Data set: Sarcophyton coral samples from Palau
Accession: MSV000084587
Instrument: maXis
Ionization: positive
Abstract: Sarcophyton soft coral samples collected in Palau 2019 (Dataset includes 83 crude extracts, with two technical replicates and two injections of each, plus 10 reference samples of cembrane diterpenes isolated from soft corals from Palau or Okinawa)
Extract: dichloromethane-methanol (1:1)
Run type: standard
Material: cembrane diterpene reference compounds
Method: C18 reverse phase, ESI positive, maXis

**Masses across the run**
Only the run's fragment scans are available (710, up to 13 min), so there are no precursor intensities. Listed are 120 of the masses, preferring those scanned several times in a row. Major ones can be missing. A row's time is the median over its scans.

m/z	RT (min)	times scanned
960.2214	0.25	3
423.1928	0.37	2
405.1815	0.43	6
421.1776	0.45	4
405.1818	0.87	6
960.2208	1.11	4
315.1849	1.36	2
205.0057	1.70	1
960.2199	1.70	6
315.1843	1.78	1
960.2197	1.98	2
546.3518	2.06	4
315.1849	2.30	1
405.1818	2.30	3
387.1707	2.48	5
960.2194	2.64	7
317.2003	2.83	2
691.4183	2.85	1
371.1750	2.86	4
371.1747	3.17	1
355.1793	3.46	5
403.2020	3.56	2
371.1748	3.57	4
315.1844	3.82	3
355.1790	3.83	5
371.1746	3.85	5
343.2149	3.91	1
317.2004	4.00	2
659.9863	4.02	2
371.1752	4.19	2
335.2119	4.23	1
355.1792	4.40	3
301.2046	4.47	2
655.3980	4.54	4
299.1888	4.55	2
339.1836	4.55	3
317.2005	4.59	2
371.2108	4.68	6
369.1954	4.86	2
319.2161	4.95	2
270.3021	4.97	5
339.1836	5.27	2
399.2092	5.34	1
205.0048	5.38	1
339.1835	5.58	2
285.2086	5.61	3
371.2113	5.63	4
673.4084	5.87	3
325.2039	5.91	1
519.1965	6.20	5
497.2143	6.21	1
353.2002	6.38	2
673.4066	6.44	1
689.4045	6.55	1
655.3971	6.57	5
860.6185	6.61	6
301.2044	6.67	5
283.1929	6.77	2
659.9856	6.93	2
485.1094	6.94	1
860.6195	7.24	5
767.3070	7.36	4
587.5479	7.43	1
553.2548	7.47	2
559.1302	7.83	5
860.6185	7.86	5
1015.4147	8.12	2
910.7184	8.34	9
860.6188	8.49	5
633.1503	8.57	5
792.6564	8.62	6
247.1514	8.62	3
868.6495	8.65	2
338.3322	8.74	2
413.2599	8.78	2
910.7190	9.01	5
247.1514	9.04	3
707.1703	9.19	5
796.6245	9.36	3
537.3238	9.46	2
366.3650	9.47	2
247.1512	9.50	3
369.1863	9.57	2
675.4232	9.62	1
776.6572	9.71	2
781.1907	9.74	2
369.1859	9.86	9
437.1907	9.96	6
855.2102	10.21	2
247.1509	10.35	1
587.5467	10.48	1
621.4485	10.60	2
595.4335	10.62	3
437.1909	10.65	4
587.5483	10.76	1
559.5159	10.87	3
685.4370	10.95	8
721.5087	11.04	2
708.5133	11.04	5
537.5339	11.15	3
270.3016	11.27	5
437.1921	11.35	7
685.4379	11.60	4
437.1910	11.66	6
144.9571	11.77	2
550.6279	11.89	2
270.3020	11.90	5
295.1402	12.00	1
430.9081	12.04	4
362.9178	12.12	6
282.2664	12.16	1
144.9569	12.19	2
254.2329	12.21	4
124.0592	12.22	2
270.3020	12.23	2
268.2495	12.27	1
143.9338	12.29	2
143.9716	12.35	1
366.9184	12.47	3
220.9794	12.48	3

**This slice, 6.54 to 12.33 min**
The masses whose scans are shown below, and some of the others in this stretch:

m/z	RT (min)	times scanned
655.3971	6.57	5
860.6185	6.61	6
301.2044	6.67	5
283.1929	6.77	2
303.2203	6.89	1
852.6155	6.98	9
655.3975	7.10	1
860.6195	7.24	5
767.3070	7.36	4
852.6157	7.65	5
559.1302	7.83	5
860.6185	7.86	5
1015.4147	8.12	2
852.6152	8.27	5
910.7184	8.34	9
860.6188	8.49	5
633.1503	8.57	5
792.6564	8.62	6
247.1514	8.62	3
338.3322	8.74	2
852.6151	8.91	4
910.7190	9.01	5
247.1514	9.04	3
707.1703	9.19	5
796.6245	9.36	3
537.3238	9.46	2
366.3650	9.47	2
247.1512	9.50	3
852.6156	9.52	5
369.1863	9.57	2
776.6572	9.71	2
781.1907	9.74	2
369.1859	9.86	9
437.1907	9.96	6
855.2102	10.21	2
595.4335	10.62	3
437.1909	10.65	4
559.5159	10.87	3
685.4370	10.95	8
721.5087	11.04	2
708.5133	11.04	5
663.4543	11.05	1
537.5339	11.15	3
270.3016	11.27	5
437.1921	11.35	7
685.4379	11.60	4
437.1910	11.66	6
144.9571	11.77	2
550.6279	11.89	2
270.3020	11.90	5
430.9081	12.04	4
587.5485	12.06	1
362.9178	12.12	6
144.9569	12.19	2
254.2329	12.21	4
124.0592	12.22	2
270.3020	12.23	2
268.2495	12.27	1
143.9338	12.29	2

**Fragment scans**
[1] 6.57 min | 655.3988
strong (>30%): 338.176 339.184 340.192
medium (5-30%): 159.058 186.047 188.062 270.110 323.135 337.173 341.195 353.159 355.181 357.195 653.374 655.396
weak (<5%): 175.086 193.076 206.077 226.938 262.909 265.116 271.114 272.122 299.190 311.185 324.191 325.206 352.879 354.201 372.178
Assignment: Ion C40H56NaO6+, likely [M+Na]+ of C40H56O6; structure open. Much of the strong signal is not assigned to this ion.

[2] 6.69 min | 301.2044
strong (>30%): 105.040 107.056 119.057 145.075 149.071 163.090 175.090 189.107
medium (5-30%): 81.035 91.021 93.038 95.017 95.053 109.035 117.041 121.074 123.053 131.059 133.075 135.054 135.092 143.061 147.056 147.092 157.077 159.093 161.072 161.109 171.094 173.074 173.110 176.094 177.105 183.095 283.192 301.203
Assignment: Losses from the precursor: H2O to 283.192. Fragments with one fitting formula: 147.092 C9H11N2+, 143.061 C9H7N2+. Formula: undetermined. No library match.

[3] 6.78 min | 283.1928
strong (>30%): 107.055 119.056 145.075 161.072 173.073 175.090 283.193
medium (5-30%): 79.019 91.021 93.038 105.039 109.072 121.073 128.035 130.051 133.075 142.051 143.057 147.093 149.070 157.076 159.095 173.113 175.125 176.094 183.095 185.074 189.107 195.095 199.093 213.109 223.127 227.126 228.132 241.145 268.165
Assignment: Losses from the precursor: C3H6 to 241.145. Fragments with one fitting formula: 157.076 C10H9N2+. Formula: undetermined. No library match.

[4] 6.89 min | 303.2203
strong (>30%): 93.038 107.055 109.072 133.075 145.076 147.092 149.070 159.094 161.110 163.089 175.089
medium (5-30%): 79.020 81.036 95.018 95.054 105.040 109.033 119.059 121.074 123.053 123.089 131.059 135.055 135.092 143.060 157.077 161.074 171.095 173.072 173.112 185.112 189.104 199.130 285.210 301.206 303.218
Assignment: Fragments with one fitting formula: 157.077 C10H9N2+. Formula: undetermined. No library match.

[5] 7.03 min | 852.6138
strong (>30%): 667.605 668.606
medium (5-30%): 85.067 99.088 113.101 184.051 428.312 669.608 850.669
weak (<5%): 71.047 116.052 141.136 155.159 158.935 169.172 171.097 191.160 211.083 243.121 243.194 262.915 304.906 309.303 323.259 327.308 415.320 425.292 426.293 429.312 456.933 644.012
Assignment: Tentative composition C48H87NO9P+.

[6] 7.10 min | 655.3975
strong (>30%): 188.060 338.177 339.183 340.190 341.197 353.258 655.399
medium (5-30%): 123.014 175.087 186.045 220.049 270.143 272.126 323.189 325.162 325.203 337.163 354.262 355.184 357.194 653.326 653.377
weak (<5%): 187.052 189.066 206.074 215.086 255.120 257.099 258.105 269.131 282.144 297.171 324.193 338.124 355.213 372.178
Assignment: Tentative composition C40H56NaO6+.

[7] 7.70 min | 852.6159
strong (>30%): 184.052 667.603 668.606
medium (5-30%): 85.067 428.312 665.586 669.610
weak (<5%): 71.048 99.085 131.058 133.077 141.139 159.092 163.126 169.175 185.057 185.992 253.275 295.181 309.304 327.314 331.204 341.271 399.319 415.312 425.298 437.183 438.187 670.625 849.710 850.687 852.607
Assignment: Tentative composition C48H87NO9P+.
Peak formulas, by exact mass: m/z 852.607 C48H87NO9P+ (precursor); m/z 667.603 C45H79O3+; m/z 428.312 C20H47NO6P+; m/z 71.048 C4H7O+

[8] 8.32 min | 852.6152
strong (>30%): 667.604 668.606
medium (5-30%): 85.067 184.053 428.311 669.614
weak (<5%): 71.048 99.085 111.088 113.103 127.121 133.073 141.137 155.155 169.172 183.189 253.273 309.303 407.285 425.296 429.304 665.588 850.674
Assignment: Tentative composition C48H87NO9P+.
Peak formulas, by exact mass: m/z 667.604 C45H79O3+

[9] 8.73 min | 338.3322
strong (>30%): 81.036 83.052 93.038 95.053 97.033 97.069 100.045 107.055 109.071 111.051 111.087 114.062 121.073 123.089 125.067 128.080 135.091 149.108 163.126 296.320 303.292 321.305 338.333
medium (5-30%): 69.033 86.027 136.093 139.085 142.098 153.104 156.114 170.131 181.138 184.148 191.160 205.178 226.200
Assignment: Losses from the precursor: NH3 to 321.305, C2H2O to 296.320. Fragments with one fitting formula: 69.033 C4H5O+. Formula: undetermined. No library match.

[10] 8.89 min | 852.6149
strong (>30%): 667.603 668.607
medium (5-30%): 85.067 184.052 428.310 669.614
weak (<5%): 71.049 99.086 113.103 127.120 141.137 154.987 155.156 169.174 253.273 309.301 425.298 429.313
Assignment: Tentative composition C48H87NO9P+.
Peak formulas, by exact mass: m/z 667.603 C45H79O3+; m/z 429.313 C24H46O4P+

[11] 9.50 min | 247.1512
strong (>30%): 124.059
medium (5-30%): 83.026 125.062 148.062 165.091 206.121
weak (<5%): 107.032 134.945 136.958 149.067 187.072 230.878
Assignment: Formula: undetermined. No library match.

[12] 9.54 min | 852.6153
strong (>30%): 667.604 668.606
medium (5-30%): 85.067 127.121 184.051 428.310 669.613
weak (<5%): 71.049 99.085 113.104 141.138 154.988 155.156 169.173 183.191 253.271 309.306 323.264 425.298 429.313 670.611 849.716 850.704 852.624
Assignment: Tentative composition C48H87NO9P+.
Peak formulas, by exact mass: m/z 667.604 C45H79O3+

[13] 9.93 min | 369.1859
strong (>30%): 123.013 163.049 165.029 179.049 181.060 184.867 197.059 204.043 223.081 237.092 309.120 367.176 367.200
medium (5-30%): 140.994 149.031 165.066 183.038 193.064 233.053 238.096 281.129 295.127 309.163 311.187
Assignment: Losses from the precursor: C2H4O2 to 309.163. Fragments with one fitting formula: 165.029 C7H5N2O3+. Formula: undetermined. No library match.

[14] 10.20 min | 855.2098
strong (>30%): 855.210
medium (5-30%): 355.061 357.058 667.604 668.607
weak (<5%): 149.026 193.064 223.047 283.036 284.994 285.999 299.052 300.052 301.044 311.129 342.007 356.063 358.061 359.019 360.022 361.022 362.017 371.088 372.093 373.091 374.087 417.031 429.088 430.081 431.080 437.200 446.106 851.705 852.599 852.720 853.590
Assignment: Tentative composition C42H40NaO18+. This scan alone may not settle the call.
Peak formulas, by exact mass: m/z 855.210 C42H40NaO18+ (precursor); m/z 431.080 C15H20NaO13+; m/z 373.091 C19H17O8+; m/z 371.088 C21H16NaO5+; m/z 357.058 C16H14NaO8+; m/z 342.007 C9H10O14+•; m/z 311.129 C19H19O4+; m/z 299.052 C14H12NaO6+; m/z 193.064 C14H9O+

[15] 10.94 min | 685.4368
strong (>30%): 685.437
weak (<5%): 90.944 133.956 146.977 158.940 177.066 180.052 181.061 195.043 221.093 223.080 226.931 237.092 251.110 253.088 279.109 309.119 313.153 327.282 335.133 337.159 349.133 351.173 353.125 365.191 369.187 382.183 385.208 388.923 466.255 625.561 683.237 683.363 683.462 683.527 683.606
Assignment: Tentative composition C42H63NaO4P+. Another ion of the same compound would help confirm this.

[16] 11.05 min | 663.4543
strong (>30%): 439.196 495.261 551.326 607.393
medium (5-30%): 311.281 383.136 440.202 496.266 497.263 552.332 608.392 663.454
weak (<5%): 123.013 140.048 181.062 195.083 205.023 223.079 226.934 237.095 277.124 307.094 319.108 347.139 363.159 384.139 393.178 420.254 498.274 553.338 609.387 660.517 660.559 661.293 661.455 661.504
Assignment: The ion is C42H64O4P+. This scan alone may not settle the call.

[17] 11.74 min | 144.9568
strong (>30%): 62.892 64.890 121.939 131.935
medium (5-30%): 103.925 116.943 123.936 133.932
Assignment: Likely inorganic or metal-containing ion.

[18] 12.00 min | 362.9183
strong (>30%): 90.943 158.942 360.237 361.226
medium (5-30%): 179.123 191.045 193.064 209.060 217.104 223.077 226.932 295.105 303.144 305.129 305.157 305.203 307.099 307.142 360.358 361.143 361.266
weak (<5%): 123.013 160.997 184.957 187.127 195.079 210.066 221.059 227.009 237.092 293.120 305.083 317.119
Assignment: Likely inorganic or metal-containing ion.

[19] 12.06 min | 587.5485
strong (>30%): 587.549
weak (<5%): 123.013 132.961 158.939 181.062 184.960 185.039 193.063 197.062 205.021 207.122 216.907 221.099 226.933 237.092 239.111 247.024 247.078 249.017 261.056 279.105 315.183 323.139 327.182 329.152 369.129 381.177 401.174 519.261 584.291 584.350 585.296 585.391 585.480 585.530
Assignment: Likely inorganic or metal-containing ion. This scan alone may not settle the call.

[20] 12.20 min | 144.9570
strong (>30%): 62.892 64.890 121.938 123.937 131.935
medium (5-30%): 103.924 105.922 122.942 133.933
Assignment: Likely inorganic or metal-containing ion.

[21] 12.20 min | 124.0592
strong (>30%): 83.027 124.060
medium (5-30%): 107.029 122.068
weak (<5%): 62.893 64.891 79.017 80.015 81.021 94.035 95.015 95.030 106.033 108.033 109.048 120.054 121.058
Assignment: Tentative composition C2H7N5Na+. The call may need more than this one scan.

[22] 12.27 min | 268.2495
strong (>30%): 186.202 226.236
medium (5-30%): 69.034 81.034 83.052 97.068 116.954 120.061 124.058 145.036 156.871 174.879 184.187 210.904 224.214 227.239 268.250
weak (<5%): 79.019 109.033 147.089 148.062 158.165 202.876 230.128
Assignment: Formula: undetermined. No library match.

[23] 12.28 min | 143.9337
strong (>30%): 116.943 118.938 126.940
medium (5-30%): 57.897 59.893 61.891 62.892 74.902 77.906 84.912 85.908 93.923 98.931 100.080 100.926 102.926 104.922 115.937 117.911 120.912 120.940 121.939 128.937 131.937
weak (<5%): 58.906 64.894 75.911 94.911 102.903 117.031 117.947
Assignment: Likely inorganic or metal-containing ion.

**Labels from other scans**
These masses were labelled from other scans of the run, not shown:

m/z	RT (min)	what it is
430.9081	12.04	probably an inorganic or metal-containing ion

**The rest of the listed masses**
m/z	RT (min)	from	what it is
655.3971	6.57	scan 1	probably C40H56O6 [M+Na]+ (the spectrum may be mixed)
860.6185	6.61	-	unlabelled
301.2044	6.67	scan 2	unlabelled
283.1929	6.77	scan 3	unlabelled
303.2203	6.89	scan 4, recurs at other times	unlabelled (perhaps background, or a peak's tail)
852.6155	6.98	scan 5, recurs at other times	tentatively C48H87NO9P+ (perhaps background, or a peak's tail)
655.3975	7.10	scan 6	tentatively C40H56NaO6+
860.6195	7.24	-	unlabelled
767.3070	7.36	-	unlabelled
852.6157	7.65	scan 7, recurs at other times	tentatively C48H87NO9P+ (perhaps background, or a peak's tail)
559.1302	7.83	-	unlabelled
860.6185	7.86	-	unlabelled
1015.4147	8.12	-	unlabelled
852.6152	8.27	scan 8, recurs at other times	tentatively C48H87NO9P+ (perhaps background, or a peak's tail)
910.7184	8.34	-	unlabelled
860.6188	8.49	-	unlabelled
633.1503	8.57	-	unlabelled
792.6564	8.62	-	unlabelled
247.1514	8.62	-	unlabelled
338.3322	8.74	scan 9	unlabelled
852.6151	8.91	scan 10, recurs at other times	tentatively C48H87NO9P+ (perhaps background, or a peak's tail)
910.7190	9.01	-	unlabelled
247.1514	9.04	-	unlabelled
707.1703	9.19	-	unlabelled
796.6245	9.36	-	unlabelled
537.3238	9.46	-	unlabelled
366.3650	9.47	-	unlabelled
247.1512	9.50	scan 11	unlabelled
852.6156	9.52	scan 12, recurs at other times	tentatively C48H87NO9P+ (perhaps background, or a peak's tail)
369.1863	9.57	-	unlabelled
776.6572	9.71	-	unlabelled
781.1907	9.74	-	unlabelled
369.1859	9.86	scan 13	unlabelled
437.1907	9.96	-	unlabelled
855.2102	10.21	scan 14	tentatively C42H40NaO18+
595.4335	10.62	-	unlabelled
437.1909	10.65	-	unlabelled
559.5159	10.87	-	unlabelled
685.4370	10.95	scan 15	tentatively C42H63NaO4P+
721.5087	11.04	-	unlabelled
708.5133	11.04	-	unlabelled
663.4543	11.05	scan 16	probably C42H64O4P+
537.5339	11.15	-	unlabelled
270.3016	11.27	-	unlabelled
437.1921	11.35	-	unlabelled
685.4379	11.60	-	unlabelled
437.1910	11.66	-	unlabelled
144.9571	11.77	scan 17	probably an inorganic or metal-containing ion
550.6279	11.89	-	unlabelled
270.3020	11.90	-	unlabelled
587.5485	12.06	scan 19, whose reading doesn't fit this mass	unlabelled
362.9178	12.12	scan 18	probably an inorganic or metal-containing ion
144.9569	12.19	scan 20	probably an inorganic or metal-containing ion
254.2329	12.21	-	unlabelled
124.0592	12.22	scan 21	tentatively C2H7N5Na+
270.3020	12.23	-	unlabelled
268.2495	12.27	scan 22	unlabelled
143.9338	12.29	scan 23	probably an inorganic or metal-containing ion